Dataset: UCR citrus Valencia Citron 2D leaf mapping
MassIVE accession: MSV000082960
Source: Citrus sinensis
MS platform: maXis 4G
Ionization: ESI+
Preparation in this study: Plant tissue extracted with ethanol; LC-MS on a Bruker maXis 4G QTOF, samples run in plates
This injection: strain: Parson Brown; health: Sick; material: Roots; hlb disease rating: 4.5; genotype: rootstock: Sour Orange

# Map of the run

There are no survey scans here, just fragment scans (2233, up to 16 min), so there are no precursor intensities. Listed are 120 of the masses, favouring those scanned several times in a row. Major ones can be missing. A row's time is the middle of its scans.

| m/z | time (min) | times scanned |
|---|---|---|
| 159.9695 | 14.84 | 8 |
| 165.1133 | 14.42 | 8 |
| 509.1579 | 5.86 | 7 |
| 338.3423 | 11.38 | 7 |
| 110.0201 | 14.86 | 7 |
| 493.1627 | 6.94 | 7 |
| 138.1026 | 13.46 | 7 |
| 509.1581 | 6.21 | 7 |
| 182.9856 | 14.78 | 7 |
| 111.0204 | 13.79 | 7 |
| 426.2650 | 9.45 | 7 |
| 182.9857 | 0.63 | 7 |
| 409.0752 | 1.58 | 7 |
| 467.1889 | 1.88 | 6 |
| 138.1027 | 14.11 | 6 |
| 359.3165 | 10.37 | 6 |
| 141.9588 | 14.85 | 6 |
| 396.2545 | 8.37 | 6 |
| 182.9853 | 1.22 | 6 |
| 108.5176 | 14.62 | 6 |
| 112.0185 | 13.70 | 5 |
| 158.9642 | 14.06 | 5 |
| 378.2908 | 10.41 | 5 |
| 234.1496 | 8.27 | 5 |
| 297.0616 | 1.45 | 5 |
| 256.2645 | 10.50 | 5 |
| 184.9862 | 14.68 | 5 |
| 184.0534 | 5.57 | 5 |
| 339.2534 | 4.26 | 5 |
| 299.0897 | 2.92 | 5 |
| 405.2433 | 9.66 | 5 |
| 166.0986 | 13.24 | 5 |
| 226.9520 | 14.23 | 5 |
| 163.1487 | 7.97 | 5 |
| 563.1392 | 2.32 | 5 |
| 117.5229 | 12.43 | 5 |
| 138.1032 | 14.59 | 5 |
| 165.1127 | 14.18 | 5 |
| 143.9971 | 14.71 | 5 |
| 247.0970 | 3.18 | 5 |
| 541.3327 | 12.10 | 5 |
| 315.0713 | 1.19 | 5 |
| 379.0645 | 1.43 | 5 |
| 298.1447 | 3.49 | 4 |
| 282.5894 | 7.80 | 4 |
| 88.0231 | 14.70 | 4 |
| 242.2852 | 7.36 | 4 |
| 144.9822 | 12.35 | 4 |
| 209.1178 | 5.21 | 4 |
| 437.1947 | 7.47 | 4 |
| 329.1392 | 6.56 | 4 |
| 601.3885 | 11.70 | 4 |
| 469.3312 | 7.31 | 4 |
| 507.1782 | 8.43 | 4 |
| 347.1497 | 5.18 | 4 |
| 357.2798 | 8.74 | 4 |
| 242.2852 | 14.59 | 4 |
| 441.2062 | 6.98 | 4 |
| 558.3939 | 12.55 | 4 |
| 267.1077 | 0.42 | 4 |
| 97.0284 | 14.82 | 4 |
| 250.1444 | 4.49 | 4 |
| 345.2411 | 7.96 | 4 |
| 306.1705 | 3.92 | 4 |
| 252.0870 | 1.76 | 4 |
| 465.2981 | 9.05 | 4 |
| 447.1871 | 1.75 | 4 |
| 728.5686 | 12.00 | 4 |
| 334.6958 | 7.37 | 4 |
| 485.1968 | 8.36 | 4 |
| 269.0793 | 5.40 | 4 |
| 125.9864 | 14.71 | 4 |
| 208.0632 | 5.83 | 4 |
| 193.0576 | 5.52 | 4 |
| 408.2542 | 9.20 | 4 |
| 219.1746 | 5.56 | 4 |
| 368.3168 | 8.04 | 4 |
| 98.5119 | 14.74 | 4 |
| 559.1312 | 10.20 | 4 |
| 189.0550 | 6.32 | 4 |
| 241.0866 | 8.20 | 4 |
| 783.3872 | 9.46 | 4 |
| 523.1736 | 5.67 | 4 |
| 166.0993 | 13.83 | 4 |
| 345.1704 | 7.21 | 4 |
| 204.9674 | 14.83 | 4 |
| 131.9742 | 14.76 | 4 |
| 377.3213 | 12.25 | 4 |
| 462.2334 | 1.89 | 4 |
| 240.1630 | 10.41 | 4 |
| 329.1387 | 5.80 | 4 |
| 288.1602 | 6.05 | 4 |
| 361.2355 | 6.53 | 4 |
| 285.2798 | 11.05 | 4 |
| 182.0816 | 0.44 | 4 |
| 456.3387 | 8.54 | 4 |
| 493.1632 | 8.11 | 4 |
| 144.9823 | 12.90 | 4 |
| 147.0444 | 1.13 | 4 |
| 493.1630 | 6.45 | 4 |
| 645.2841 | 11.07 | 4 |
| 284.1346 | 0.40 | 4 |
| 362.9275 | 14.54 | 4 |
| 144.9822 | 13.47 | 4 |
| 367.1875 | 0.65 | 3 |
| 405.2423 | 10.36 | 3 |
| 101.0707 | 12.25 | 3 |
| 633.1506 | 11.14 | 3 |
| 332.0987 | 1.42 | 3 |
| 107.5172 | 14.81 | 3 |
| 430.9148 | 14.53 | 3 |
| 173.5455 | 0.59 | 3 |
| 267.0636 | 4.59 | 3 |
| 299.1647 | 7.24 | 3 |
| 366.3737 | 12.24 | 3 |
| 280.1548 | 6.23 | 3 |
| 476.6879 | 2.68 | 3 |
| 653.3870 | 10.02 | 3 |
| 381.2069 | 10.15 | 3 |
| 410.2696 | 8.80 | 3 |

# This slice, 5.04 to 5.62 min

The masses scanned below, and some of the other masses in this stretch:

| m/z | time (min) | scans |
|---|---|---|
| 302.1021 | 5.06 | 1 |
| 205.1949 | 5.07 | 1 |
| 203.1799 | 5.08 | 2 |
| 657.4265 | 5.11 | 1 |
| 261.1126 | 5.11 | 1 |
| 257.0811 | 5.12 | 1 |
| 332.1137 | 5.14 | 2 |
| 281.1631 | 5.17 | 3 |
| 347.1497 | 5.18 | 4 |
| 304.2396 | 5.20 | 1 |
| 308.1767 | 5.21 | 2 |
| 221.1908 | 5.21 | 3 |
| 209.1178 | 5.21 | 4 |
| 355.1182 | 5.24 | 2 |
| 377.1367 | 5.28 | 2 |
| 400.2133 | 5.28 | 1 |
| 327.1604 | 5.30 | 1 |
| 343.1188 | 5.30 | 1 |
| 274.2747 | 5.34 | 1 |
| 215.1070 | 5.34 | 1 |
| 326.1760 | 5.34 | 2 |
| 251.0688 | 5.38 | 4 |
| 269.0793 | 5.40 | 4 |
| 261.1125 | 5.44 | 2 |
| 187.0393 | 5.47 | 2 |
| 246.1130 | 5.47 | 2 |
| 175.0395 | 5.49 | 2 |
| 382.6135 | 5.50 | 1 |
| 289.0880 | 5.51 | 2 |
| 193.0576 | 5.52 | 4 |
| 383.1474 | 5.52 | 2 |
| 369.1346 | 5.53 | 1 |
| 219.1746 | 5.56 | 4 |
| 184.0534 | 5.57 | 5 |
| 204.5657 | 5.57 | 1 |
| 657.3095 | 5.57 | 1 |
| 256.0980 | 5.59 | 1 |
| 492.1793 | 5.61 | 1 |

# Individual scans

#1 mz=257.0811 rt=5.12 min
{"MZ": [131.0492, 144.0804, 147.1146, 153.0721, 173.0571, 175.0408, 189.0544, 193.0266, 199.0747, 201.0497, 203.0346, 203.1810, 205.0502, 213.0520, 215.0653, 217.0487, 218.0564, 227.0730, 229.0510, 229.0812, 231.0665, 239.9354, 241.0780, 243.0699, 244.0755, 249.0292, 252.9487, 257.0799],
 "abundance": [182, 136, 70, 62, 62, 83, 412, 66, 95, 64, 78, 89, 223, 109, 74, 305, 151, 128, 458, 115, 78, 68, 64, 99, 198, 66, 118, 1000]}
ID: The ion is C15H13O4+.
Fragment ions:
- 257.0799: C15H13O4+ (precursor)
- 231.0665: C13H11O4+ loss of C2H2
- 229.0510: C13H9O4+ loss of C2H4
- 227.0730: C14H11O3+ loss of CH2O
- 217.0487: C12H9O4+ loss of C3H4
- 205.0502: C11H9O4+ loss of C4H4
- 203.0346: C11H7O4+ loss of C4H6
- 199.0747: C13H11O2+ loss of C2H2O2
- 189.0544: C11H9O3+ loss of C4H4O
- 175.0408: C10H7O3+ loss of C5H6O
- 131.0492: C9H7O+ loss of C6H6O3

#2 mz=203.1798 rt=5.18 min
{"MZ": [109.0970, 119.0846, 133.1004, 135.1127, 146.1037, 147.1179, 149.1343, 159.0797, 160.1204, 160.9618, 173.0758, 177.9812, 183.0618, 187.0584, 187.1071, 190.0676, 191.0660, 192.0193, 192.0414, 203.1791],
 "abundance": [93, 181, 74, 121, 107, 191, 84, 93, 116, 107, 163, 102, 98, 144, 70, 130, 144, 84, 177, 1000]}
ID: Best ion formula, uncertain: C15H23+.

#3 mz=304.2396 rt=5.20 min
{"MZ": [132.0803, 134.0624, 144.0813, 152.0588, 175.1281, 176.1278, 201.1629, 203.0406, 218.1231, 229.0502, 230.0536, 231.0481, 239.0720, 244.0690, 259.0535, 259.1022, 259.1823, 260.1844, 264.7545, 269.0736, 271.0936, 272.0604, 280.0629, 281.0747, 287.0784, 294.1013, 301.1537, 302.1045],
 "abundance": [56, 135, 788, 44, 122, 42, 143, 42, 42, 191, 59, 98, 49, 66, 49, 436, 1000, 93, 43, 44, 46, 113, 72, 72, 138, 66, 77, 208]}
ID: Losses from the precursor: C2H7N to 259.1823. Small ions: 144.0813 C10H10N+.

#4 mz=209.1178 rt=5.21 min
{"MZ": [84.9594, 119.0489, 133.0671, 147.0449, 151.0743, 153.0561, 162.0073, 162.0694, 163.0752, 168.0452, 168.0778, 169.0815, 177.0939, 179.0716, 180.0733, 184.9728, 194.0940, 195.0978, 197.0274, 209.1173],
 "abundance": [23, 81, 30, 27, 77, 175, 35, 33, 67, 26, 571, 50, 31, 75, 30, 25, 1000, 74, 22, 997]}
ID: [M+H]+ of C12H16O3; best candidate, uncertain: Elemicin, C=CCc1cc(OC)c(OC)c(OC)c1.
Possible structures for C12H16O3 [M+H]+ (probability):
- Elemicin, C=CCc1cc(OC)c(OC)c(OC)c1, p=0.52
- gamma-Asarone, C=CCc1cc(OC)c(OC)cc1OC, p=0.15
- 1,2,3-trimethoxy-4-prop-2-enylbenzene, C=CCc1ccc(OC)c(OC)c1OC, p=0.05
- none of these, p=0.28
Fragment ions:
- 209.1173: C12H17O3+ (precursor)
- 179.0716: C10H11O3+ loss of C2H6
- 163.0752: C10H11O2+ loss of C2H6O
- 153.0561: C8H9O3+ loss of C4H8
- 119.0489: C8H7O+ loss of C4H10O2

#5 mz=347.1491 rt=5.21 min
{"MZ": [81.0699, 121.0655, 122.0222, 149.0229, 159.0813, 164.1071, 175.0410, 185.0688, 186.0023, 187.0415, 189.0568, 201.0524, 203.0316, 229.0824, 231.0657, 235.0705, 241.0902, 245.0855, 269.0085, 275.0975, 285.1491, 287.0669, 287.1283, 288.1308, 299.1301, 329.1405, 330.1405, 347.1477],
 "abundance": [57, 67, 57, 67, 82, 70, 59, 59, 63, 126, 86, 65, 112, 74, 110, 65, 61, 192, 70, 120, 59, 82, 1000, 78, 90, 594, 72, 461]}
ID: Best ion formula, uncertain: C19H23O6+.
Fragment ions:
- 347.1477: C19H23O6+ (precursor)
- 329.1405: C19H21O5+ loss of H2O
- 299.1301: C18H19O4+ loss of CH4O2
- 287.1283: C17H19O4+ loss of C2H4O2
- 285.1491: C18H21O3+ loss of CH2O3
- 231.0657: C13H11O4+ loss of C6H12O2
- 189.0568: C11H9O3+ loss of C8H14O3
- 175.0410: C10H7O3+ loss of C9H16O3
- 159.0813: C11H11O+ loss of C8H12O5
- 149.0229: C8H5O3+ loss of C11H18O3
- 121.0655: C8H9O+
- 81.0699: C6H9+

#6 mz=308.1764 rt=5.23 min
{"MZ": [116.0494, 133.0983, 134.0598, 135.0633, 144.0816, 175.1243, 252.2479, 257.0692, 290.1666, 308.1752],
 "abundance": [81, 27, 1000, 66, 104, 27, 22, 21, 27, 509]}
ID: Likely Evodiamide, CNc1ccccc1C(=O)N(C)CCc1c[nH]c2ccccc12 (C19H21N3O, [M+H]+).
Possible structures for C19H21N3O [M+H]+ (probability):
- Evodiamide, CNc1ccccc1C(=O)N(C)CCc1c[nH]c2ccccc12, p=0.73
- none of these, p=0.27
Fragment ions:
- 308.1752: C19H22N3O+ (precursor)
- 144.0816: C10H10N+ from *CCc1c[nH]c2ccccc12
- 134.0598: C8H8NO+ from *C(=O)c1ccccc1NC
- 116.0494: C8H6N+ from *c1c[nH]c2ccccc12

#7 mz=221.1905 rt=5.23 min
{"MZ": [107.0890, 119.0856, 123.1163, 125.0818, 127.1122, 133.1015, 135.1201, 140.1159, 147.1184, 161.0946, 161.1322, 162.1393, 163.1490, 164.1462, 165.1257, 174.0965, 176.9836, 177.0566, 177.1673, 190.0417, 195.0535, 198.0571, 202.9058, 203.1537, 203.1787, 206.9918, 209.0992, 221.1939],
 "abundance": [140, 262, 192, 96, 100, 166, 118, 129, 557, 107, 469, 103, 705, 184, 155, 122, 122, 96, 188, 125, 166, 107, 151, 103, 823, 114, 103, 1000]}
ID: Tentative formulas, best first: C15H25O+ 0.92. If C15H25O+: assigned product ions: 203.1787 C15H23+, 163.1490 C12H19+, 161.1322 C12H17+, 147.1184 C11H15+, 133.1015 C10H13+, 127.1122 C8H15O+, 123.1163 C9H15+, 119.0856 C9H11+.

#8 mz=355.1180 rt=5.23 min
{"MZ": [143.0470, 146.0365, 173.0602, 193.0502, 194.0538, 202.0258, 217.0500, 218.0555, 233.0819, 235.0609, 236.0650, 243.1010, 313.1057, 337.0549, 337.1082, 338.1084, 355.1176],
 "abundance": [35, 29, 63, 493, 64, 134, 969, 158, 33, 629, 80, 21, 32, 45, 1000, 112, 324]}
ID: Ion C20H19O6+, likely [M+H]+ of C20H18O6; structure open.
Fragment ions:
- 355.1176: C20H19O6+ (precursor)
- 337.1082: C20H17O5+ loss of H2O
- 235.0609: C12H11O5+ loss of C8H8O
- 217.0500: C12H9O4+ loss of C8H10O2
- 193.0502: C10H9O4+ loss of C10H10O2
- 173.0602: C11H9O2+ loss of C9H10O4

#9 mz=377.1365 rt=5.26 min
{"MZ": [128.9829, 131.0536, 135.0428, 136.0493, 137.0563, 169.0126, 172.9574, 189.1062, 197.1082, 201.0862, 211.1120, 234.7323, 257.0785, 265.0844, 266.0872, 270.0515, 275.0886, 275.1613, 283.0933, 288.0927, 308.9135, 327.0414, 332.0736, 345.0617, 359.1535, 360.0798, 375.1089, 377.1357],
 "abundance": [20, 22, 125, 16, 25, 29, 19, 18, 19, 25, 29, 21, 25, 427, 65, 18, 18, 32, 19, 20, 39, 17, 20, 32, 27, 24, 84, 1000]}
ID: Ion C21H22NaO5+, likely [M+Na]+ of C21H22O5; structure open. This scan alone may not settle the call.
Fragment ions:
- 377.1357: C21H22NaO5+ (precursor)
- 283.0933: C15H16NaO4+ loss of C6H6O
- 275.0886: C13H16NaO5+ loss of C8H6
- 257.0785: C13H14NaO4+ loss of C8H8O
- 137.0563: C6H10NaO2+
- 135.0428: C6H8NaO2+
- 128.9829: C4HO5+

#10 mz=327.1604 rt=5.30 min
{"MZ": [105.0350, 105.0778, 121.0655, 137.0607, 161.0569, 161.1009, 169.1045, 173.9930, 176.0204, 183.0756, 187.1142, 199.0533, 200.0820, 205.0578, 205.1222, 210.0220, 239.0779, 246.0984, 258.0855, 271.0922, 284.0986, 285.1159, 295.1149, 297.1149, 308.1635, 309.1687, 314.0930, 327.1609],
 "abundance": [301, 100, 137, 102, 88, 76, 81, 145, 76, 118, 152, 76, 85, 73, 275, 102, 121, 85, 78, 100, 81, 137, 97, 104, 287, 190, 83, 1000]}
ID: Best ion formula, uncertain: C20H23O4+.

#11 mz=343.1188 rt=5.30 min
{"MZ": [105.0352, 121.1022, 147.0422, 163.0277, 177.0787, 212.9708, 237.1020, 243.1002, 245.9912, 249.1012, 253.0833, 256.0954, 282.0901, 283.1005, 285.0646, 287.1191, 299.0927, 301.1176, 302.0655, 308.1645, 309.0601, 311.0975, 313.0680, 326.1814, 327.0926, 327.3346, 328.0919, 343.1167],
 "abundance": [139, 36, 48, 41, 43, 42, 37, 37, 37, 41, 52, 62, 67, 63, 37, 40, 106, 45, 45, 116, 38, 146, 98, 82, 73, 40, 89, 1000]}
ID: The ion is C19H19O6+. This scan alone may not settle the call.

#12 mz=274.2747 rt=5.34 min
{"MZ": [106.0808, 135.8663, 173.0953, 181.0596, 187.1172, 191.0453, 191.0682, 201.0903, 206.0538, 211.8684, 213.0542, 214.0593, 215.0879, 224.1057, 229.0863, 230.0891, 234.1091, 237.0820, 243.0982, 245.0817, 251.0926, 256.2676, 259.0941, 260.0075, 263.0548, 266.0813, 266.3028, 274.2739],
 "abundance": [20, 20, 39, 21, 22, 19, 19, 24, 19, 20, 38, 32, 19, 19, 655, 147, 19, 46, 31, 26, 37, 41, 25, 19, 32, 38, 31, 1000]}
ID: Best ion formula, uncertain: C16H36NO2+.

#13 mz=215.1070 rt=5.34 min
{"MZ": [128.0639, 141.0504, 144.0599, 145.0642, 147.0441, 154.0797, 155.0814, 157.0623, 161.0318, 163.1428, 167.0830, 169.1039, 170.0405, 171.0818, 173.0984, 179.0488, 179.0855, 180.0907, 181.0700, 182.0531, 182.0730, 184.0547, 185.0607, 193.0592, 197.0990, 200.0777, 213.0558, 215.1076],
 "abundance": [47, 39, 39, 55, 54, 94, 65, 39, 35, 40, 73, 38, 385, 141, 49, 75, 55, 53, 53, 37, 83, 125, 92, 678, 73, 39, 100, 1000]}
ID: Best ion formula, uncertain: C14H15O2+.

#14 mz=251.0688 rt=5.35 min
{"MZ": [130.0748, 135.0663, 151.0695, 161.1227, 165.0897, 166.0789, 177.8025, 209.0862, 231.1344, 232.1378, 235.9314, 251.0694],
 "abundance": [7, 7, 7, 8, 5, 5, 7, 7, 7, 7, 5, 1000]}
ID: Best ion formula, uncertain: C14H12NaO3+. This ion alone may not settle the call.

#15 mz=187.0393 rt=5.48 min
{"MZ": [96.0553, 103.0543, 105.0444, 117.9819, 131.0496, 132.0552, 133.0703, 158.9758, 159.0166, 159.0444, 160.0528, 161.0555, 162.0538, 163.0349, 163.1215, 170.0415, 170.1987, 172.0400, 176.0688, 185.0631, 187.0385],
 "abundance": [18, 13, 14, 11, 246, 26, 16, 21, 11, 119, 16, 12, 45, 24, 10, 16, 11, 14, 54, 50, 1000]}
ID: Ion C11H7O3+, likely [M+H]+ of C11H6O3; structure open. This scan alone may not settle the call.
Fragment ions:
- 187.0385: C11H7O3+ (precursor)
- 159.0444: C10H7O2+ loss of CO
- 131.0496: C9H7O+ loss of C2O2
- 103.0543: C8H7+ loss of C3O3

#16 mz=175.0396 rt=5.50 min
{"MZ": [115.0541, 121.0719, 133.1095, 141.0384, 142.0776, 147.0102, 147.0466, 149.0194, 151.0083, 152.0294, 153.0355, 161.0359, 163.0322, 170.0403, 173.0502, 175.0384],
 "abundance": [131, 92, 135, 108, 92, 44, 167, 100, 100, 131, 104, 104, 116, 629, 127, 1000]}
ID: The ion is C10H7O3+. This scan alone may not settle the call. Some main peaks are unassigned, so the spectrum may be mixed.

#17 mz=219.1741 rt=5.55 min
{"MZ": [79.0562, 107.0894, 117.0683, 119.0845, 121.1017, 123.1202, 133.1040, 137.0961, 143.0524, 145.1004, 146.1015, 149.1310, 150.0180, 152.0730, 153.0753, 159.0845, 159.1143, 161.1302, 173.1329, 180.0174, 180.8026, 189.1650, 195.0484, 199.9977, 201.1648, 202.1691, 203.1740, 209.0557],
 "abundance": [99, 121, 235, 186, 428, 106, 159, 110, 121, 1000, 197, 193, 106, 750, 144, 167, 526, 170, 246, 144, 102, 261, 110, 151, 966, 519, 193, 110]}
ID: Losses from the precursor: H2O to 201.1648, CH2O to 189.1650, C2H6O to 173.1329. Small ions: 121.1017 C9H13+.

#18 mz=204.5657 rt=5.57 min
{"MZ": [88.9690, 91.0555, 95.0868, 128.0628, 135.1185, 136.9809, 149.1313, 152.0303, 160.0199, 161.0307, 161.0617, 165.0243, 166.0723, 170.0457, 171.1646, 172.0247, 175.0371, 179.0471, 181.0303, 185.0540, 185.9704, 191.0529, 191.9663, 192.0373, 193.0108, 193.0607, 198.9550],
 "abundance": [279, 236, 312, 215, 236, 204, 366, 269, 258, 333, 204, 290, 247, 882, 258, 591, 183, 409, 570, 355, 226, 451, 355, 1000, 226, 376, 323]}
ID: Unassigned.

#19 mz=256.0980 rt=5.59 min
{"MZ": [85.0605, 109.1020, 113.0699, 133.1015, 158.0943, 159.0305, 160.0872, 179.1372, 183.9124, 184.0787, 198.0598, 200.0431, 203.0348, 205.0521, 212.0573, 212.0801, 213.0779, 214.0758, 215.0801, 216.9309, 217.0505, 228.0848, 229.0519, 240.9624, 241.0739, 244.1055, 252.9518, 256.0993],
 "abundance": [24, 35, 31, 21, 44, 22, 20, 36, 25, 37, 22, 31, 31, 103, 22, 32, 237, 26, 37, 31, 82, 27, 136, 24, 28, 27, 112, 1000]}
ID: Best ion formula, uncertain: C15H14NO3+. This scan alone may not settle the call.

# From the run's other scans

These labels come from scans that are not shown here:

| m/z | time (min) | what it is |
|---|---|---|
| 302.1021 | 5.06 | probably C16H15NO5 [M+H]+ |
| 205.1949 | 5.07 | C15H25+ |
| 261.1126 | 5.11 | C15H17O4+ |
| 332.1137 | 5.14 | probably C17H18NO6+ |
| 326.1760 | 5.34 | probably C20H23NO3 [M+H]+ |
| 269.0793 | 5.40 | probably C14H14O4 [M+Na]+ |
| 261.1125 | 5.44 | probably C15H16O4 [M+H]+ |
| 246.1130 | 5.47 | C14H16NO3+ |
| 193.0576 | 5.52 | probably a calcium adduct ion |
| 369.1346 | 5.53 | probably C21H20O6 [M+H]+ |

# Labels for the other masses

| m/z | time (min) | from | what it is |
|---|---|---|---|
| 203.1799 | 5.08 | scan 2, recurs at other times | tentatively C15H23+ (perhaps background, or a peak's tail) |
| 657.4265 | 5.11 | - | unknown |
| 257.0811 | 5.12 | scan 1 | C15H13O4+ |
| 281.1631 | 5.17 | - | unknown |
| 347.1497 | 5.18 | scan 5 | tentatively C19H23O6+ |
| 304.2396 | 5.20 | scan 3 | unknown |
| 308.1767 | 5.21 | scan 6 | likely Evodiamide, C19H21N3O [M+H]+ |
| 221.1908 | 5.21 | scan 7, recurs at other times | unknown (perhaps background, or a peak's tail) |
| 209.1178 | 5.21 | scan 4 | tentatively Elemicin, C12H16O3 [M+H]+ |
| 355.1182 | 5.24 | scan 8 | probably C20H18O6 [M+H]+ |
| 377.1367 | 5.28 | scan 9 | probably C21H22O5 [M+Na]+ |
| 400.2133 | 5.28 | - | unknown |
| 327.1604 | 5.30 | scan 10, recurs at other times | tentatively C20H23O4+ (perhaps background, or a peak's tail) |
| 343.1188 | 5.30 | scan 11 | probably C19H19O6+ |
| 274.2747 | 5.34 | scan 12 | tentatively C16H36NO2+ |
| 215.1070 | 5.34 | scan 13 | tentatively C14H15O2+ |
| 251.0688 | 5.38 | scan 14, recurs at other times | tentatively C14H12NaO3+ (perhaps background, or a peak's tail) |
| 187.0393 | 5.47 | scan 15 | probably C11H6O3 [M+H]+ |
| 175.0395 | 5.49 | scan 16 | probably C10H7O3+ (the spectrum may be mixed) |
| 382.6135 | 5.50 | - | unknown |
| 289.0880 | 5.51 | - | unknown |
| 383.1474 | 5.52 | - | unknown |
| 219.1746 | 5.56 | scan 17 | unknown |
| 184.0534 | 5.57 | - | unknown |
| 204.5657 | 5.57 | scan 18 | unknown |
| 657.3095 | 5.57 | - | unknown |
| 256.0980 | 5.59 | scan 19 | tentatively C15H14NO3+ |
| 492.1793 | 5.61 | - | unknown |